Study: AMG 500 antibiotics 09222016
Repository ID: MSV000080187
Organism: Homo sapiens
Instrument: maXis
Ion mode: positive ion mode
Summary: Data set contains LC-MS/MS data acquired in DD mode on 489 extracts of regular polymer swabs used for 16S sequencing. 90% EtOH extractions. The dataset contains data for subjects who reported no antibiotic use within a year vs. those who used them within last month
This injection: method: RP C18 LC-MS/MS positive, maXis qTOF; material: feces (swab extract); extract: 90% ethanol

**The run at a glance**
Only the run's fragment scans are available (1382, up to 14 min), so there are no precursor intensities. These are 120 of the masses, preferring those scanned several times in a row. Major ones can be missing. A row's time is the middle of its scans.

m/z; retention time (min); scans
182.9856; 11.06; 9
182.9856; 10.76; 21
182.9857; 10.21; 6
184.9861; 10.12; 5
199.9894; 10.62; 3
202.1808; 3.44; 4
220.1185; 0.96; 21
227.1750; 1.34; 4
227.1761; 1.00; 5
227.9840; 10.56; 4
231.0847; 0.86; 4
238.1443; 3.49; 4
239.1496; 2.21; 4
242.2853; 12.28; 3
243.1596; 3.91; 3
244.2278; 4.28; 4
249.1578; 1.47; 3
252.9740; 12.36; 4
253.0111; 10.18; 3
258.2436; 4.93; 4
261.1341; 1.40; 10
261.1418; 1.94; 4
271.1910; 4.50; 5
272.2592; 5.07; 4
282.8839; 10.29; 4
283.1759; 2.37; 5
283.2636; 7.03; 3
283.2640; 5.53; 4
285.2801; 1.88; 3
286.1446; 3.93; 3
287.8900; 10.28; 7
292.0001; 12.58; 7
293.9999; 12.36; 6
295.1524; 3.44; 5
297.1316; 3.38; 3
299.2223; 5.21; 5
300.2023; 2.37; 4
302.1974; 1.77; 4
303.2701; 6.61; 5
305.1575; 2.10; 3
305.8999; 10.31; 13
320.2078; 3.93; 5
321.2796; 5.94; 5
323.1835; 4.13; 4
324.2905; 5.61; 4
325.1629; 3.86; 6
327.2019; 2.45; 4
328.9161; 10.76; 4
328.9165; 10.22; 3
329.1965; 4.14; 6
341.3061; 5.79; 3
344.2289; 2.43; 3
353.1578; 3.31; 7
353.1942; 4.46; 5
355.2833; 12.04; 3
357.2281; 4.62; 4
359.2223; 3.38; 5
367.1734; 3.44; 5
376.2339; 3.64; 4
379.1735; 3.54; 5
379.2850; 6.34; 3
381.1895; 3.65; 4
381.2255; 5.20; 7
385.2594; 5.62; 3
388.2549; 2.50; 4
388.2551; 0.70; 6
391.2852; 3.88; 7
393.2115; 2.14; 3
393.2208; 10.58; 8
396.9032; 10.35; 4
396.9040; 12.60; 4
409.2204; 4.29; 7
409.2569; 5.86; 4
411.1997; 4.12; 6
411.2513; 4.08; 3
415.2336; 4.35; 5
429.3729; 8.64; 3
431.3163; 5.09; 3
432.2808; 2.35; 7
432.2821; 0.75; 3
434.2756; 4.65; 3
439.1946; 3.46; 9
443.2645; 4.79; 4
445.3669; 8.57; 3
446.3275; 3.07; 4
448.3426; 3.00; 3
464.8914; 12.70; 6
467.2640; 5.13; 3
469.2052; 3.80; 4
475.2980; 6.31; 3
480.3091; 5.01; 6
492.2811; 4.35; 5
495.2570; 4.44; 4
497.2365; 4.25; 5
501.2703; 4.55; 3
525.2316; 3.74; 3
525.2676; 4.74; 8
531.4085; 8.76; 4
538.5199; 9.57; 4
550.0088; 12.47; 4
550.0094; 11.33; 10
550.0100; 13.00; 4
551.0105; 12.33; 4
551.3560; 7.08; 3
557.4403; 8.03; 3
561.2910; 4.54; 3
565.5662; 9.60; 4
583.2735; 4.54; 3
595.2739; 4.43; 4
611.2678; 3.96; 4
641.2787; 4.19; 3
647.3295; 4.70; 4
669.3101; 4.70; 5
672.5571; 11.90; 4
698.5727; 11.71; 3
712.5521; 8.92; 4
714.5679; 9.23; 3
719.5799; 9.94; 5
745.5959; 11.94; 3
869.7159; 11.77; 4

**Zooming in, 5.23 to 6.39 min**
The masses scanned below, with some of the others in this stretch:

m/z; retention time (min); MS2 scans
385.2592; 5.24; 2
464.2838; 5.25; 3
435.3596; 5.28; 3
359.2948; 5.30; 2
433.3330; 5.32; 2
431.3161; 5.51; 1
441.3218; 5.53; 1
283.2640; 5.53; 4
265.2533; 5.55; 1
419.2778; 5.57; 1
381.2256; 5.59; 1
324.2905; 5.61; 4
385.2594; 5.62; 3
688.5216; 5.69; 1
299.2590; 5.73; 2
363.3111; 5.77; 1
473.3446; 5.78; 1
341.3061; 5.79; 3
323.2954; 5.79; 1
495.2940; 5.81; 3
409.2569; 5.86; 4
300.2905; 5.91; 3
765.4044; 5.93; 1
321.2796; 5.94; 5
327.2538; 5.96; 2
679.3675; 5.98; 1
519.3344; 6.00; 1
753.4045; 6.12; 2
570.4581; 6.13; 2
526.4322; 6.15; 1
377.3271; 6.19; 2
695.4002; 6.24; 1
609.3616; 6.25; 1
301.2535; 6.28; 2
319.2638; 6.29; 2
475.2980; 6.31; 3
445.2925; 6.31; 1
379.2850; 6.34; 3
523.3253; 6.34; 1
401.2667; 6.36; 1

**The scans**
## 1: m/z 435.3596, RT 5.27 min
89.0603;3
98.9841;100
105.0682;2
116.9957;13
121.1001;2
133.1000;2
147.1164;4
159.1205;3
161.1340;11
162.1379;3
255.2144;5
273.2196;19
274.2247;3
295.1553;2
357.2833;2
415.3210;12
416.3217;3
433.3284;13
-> [M+H]+ of C24H51O4P; a weak lead is Tris(2-ethylhexyl)phosphate, CCCCC(CC)COP(=O)(OCC(CC)CCCC)OCC(CC)CCCC or something close to it. Estimated probability 0.56. Class: Organic phosphoric acids and derivatives.
Fragment ions:
- m/z 98.9841 H4O4P+
Candidates for C24H51O4P [M+H]+, with the chance of each:
- Tris(2-ethylhexyl)phosphate, CCCCC(CC)COP(=O)(OCC(CC)CCCC)OCC(CC)CCCC, p=35%
- didodecyl hydrogen phosphate, CCCCCCCCCCCCOP(=O)(O)OCCCCCCCCCCCC, p=5%
- not listed, p=60%

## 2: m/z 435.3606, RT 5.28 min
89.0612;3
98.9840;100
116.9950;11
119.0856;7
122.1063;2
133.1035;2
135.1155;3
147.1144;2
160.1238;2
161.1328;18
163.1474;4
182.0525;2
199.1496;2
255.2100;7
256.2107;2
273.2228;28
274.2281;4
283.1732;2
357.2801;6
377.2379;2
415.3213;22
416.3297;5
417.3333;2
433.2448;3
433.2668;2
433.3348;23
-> [M+H]+ of C24H51O4P; a weak lead is Tris(2-ethylhexyl)phosphate, CCCCC(CC)COP(=O)(OCC(CC)CCCC)OCC(CC)CCCC or something close to it. Estimated probability 0.56. Class: Organic phosphoric acids and derivatives.
Fragment ions:
- m/z 98.9840 H4O4P+
- m/z 119.0856 C9H11+
- m/z 161.1328 C12H17+
Candidates for C24H51O4P [M+H]+, with the chance of each:
- Tris(2-ethylhexyl)phosphate, CCCCC(CC)COP(=O)(OCC(CC)CCCC)OCC(CC)CCCC, p=35%
- trioctyl phosphate, CCCCCCCCOP(=O)(OCCCCCCCC)OCCCCCCCC, p=4%
- didodecyl hydrogen phosphate, CCCCCCCCCCCCOP(=O)(O)OCCCCCCCCCCCC, p=4%
- not listed, p=57%

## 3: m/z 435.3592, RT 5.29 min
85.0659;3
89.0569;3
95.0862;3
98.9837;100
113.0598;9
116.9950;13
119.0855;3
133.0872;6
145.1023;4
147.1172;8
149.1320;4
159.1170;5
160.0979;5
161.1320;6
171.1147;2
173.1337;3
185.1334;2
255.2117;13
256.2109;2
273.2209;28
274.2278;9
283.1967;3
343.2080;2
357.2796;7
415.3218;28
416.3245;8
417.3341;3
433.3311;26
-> Ion formula probably C24H52O4P+. A better scan would help confirm this.

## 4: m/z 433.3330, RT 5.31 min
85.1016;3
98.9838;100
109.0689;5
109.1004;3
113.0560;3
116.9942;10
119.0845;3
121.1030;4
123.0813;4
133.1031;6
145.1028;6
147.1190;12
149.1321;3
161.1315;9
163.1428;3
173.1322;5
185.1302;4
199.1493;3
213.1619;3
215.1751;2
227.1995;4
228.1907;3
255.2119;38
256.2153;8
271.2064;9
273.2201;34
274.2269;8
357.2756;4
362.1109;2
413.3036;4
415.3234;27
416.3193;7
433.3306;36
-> Ion formula probably C27H45O4+. The call may need more than this one scan.

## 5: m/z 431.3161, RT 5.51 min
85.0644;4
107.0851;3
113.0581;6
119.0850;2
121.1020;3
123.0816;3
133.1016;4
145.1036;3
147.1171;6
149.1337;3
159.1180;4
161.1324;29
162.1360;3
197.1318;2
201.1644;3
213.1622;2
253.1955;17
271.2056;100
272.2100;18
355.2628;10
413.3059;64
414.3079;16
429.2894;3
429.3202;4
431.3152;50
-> Ion formula C27H43O4+; adduct and structure open. Estimated probability 1.00. Class: Steroids and steroid derivatives.
Fragment ions:
- m/z 85.0644 C5H9O+
- m/z 147.1171 C11H15+
- m/z 161.1324 C12H17+
- m/z 253.1955 C19H25+
- m/z 271.2056 C19H27O+
- m/z 355.2628 C24H35O2+
- m/z 413.3059 C27H41O3+
- m/z 431.3152 C27H43O4+ (precursor)

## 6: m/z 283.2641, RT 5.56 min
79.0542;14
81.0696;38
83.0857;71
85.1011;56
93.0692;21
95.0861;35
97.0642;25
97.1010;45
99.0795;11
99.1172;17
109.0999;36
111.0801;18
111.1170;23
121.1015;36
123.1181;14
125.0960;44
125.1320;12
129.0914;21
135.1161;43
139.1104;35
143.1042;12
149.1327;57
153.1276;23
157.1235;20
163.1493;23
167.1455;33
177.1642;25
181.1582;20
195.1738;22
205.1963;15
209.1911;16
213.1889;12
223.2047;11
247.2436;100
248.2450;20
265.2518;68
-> Ion formula C18H35O2+; adduct and structure open. Estimated probability 1.00.
Fragment ions:
- m/z 79.0542 C6H7+
- m/z 81.0696 C6H9+
- m/z 83.0857 C6H11+
- m/z 85.1011 C6H13+
- m/z 93.0692 C7H9+
- m/z 95.0861 C7H11+
- m/z 97.0642 C6H9O+
- m/z 97.1010 C7H13+
- m/z 99.0795 C6H11O+
- m/z 99.1172 C7H15+
- m/z 111.0801 C7H11O+
- m/z 111.1170 C8H15+
- m/z 121.1015 C9H13+
- m/z 125.0960 C8H13O+
- m/z 125.1320 C9H17+
- m/z 129.0914 C7H13O2+
- m/z 135.1161 C10H15+
- m/z 149.1327 C11H17+
- m/z 153.1276 C10H17O+
- m/z 181.1582 C12H21O+
- m/z 195.1738 C13H23O+
- m/z 223.2047 C15H27O+
- m/z 265.2518 C18H33O+

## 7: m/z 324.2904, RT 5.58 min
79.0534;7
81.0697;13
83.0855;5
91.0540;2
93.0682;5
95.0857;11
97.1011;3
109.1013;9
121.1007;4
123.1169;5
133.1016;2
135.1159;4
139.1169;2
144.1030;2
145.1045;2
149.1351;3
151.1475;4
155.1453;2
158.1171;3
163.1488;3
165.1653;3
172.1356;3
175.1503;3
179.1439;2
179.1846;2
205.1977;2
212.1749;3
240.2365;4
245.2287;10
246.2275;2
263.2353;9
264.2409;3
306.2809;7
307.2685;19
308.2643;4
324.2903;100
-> Ion formula C20H38NO2+; adduct and structure open. A better scan would help confirm this.

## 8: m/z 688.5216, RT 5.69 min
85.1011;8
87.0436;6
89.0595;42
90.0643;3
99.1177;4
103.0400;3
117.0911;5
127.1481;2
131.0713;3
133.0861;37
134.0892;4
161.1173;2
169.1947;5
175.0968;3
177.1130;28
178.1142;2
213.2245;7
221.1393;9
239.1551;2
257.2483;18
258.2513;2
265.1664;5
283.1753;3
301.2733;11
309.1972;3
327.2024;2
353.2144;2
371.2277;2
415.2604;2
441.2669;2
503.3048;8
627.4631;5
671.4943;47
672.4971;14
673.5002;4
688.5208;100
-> [M+NH4]+ of C34H70O12; a weak lead is CCCCCCCCCCCCOCCOCCOCCOCCOCCOCCOCCOCCOCCOCCOCCO or something close to it. Estimated probability 0.52. Class: Organooxygen compounds.
Fragment ions:
- m/z 85.1011 C6H13+
- m/z 87.0436 C4H7O2+
- m/z 89.0595 C4H9O2+
- m/z 99.1177 C7H15+
- m/z 117.0911 C6H13O2+
- m/z 127.1481 C9H19+
- m/z 133.0861 C6H13O3+
- m/z 161.1173 C8H17O3+
- m/z 169.1947 C12H25+
- m/z 175.0968 C8H15O4+
- m/z 177.1130 C8H17O4+
- m/z 221.1393 C10H21O5+
- m/z 257.2483 C16H33O2+
- m/z 283.1753 C12H27O7+
- m/z 301.2733 C18H37O3+
- m/z 371.2277 C16H35O9+
- m/z 503.3048 C22H47O12+
- m/z 671.4943 C34H71O12+
- m/z 688.5208 C34H74NO12+ (precursor)
Candidates for C34H70O12 [M+NH4]+, with the chance of each:
- CCCCCCCCCCCCOCCOCCOCCOCCOCCOCCOCCOCCOCCOCCOCCO, p=29%
- not listed, p=71%

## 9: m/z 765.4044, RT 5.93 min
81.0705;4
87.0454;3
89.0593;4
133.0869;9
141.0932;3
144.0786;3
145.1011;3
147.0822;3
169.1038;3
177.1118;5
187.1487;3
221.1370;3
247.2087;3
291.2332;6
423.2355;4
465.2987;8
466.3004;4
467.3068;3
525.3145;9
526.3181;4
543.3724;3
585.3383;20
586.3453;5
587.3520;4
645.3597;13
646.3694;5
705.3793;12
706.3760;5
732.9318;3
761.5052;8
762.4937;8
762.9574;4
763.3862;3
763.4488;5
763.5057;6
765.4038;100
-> Ion formula probably C38H62NaO14+.

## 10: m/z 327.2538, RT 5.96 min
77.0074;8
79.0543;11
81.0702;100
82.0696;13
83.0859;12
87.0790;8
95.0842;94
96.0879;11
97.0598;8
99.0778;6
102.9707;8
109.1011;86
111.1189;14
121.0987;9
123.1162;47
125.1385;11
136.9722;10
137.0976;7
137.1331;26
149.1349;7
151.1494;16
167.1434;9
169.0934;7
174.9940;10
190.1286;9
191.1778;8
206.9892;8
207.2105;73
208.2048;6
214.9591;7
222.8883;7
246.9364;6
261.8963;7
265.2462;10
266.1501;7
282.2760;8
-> Ion formula C19H35O4+; adduct and structure open. Estimated probability 0.95.
Fragment ions:
- m/z 79.0543 C6H7+
- m/z 81.0702 C6H9+
- m/z 83.0859 C6H11+
- m/z 109.1011 C8H13+
- m/z 123.1162 C9H15+
- m/z 137.1331 C10H17+
- m/z 167.1434 C11H19O+
- m/z 207.2105 C15H27+

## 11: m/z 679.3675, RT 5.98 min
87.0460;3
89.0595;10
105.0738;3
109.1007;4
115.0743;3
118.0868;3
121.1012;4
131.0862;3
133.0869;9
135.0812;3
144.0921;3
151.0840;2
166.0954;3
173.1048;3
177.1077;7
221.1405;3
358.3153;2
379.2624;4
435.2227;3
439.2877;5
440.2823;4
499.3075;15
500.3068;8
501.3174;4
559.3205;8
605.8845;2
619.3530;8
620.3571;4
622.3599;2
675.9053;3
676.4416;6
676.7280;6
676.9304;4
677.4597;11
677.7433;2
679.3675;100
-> By mass alone: 121.1012 C9H13+, 118.0868 C5H12NO2+, 109.1007 C8H13+, 89.0595 C4H9O2+.

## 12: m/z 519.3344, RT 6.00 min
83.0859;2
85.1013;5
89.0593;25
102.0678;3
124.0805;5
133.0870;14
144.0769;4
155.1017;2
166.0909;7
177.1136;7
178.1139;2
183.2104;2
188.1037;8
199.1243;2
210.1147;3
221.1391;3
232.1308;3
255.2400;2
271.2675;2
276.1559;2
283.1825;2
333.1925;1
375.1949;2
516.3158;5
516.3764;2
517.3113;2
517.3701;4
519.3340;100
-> By mass alone: 144.0769 C5H10N3O2+, 89.0593 C4H9O2+, 85.1013 C6H13+, 83.0859 C6H11+.

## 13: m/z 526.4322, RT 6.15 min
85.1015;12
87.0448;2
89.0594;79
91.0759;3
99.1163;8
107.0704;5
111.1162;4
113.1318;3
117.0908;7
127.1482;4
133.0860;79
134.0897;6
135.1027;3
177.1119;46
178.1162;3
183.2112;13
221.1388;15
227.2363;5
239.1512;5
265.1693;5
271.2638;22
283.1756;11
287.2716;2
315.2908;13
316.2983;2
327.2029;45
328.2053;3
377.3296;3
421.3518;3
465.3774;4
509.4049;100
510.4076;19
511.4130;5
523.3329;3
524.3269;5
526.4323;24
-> C27H60NO8+; most likely C27H56O8 as [M+NH4]+. No structure assigned. Estimated probability 0.91. Class: Organooxygen compounds.
Fragment ions:
- m/z 85.1015 C6H13+
- m/z 99.1163 C7H15+
- m/z 107.0704 C4H11O3+
- m/z 111.1162 C8H15+
- m/z 117.0908 C6H13O2+
- m/z 127.1482 C9H19+
- m/z 183.2112 C13H27+
- m/z 227.2363 C15H31O+
- m/z 271.2638 C17H35O2+
- m/z 283.1756 C12H27O7+
- m/z 465.3774 C25H53O7+
- m/z 509.4049 C27H57O8+
- m/z 526.4323 C27H60NO8+ (precursor)
Candidates for C27H56O8 [M+NH4]+, with the chance of each:
- CCCCCCCCCCCCCOCCOCCOCCOCCOCCOCCOCCO, p=23%
- CC(C)CCCCCCCCCCOCCOCCOCCOCCOCCOCCOCCO, p=16%
- not listed, p=61%

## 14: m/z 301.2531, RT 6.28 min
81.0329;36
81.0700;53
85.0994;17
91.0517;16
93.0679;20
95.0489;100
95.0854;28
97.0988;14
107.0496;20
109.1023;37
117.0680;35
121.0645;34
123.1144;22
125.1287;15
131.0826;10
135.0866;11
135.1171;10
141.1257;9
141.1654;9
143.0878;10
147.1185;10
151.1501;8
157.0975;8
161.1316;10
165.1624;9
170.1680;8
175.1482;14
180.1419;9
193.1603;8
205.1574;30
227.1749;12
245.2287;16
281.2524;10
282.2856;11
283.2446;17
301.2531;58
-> Ion formula C21H33O+; adduct and structure open. Estimated probability 0.98.
Fragment ions:
- m/z 81.0329 C5H5O+
- m/z 81.0700 C6H9+
- m/z 95.0489 C6H7O+
- m/z 95.0854 C7H11+
- m/z 107.0496 C7H7O+
- m/z 121.0645 C8H9O+
- m/z 135.1171 C10H15+
- m/z 161.1316 C12H17+
- m/z 175.1482 C13H19+
- m/z 301.2531 C21H33O+ (precursor)
Candidates for C21H32O [M+H]+, with the chance of each:
- Allylestrenol, C=CCC1(O)CCC2C3CCC4=CCCCC4C3CCC21C, p=47%
- 2-[(1E,8Z,11Z)-heptadeca-1,8,11-trienyl]furan, CCCCCC=CCC=CCCCCCC=Cc1ccco1, p=6%
- not listed, p=47%

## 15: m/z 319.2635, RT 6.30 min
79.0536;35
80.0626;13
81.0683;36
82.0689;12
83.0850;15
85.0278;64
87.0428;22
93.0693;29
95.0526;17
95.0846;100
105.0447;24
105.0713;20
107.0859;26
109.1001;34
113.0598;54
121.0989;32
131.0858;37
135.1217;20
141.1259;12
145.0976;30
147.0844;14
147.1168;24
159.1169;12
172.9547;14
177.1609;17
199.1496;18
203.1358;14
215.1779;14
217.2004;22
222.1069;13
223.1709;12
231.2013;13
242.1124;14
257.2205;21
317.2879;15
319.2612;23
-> Ion formula C21H35O2+; adduct and structure open.

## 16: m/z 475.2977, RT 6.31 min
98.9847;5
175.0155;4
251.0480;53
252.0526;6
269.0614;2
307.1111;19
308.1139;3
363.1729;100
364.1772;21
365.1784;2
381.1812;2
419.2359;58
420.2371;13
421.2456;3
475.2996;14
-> C28H44O4P+; most likely C28H43O4P as [M+H]+. No structure assigned. Estimated probability 0.88. Class: Organic phosphoric acids and derivatives.
Fragment ions:
- m/z 98.9847 H4O4P+
- m/z 363.1729 C20H28O4P+
- m/z 419.2359 C24H36O4P+
- m/z 475.2996 C28H44O4P+ (precursor)

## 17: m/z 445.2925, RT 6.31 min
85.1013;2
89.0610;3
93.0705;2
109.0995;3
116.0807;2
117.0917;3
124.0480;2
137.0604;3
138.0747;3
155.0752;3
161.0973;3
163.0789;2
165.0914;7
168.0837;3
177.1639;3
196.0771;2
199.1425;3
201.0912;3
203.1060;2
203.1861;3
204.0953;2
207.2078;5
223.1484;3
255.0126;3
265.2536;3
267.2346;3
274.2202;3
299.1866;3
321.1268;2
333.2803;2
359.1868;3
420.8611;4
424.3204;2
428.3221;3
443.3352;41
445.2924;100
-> By mass alone: 165.0914 C10H13O2+, 85.1013 C6H13+.

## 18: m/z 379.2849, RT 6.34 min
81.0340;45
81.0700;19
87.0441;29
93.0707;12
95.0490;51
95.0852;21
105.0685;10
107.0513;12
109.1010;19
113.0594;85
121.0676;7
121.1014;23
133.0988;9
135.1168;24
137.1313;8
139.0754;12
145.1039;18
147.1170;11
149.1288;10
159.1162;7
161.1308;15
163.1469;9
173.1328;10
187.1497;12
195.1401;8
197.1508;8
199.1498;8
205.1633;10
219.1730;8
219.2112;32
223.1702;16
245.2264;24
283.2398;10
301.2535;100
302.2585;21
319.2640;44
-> [M+H]+ of C23H38O4; a weak lead is Persenone A, CCCCCC=CCC=CCCCCCC=CC(=O)CC(O)COC(C)=O or something close to it. Estimated probability 0.51.
Fragment ions:
- m/z 81.0340 C5H5O+
- m/z 81.0700 C6H9+
- m/z 87.0441 C4H7O2+
- m/z 93.0707 C7H9+
- m/z 95.0490 C6H7O+
- m/z 95.0852 C7H11+
- m/z 109.1010 C8H13+
- m/z 113.0594 C6H9O2+
- m/z 121.1014 C9H13+
- m/z 135.1168 C10H15+
- m/z 139.0754 C8H11O2+
- m/z 147.1170 C11H15+
- m/z 159.1162 C12H15+
- m/z 173.1328 C13H17+
- m/z 219.2112 C16H27+
- m/z 223.1702 C14H23O2+
- m/z 245.2264 C18H29+
- m/z 301.2535 C21H33O+
- m/z 319.2640 C21H35O2+

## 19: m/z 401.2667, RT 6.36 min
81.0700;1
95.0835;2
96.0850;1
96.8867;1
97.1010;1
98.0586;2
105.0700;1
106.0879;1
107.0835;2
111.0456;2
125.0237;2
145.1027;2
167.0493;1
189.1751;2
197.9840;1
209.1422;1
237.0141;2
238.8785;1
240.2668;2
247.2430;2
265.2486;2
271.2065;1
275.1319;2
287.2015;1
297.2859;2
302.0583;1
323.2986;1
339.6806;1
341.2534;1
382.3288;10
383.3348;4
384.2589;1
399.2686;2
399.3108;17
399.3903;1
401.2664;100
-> Elutes with scan 18, and together they fit one molecule, C23H38O4, as [M+H]+ there and [M+Na]+ here. So this ion is probably C23H38NaO4+.

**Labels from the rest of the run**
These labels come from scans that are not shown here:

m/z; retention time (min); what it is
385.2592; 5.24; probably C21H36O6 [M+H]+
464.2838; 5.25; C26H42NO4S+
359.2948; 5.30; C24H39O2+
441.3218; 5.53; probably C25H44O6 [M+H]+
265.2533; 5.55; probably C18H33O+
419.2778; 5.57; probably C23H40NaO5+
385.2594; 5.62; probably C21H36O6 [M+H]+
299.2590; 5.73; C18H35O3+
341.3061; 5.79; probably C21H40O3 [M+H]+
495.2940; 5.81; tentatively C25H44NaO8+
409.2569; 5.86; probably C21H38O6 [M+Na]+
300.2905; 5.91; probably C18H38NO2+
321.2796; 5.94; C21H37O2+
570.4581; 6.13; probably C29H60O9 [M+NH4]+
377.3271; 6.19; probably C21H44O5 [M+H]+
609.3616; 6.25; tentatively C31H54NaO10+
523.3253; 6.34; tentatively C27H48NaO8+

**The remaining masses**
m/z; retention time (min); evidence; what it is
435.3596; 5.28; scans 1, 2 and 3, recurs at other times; tentatively Tris(2-ethylhexyl)phosphate or an isomer, C24H51O4P [M+H]+, usually a lab contaminant (perhaps background, or a peak's tail)
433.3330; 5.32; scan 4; tentatively C27H45O4+
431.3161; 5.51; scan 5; C27H43O4+
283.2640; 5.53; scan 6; C18H35O2+
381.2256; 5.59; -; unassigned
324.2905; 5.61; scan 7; probably C20H38NO2+
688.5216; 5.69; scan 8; tentatively CCCCCCCCCCCCOCCOCCOCCOCCOCCOCCOCCOCCOCCOCCOCCO or an isomer, C34H70O12 [M+NH4]+, usually a lab contaminant
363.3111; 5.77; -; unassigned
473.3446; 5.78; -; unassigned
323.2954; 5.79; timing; probably [M+H-H2O]+ of the molecule that gives 341.3061 (C21H40O3)
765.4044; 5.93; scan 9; tentatively C38H62NaO14+
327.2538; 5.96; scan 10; C19H35O4+
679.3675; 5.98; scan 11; unassigned
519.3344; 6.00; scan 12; unassigned
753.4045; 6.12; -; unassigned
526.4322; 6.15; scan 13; probably C27H56O8 [M+NH4]+
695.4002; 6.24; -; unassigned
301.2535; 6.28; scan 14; C21H33O+
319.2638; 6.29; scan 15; probably C21H35O2+
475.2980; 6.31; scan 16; probably C28H43O4P [M+H]+
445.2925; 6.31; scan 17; unassigned
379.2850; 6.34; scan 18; tentatively Persenone A or an isomer, C23H38O4 [M+H]+
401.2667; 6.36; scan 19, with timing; probably [M+Na]+ of the molecule that gives 379.2850 (tentatively Persenone A or an isomer)

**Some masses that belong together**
- At 5.79 min, 2 masses probably come from one molecule, C21H40O3: 341.3061 [M+H]+ and 323.2954 [M+H-H2O]+.
- At 6.34 min, 2 masses probably come from one molecule, tentatively Persenone A or an isomer (C23H38O4): 379.2850 [M+H]+ and 401.2667 [M+Na]+.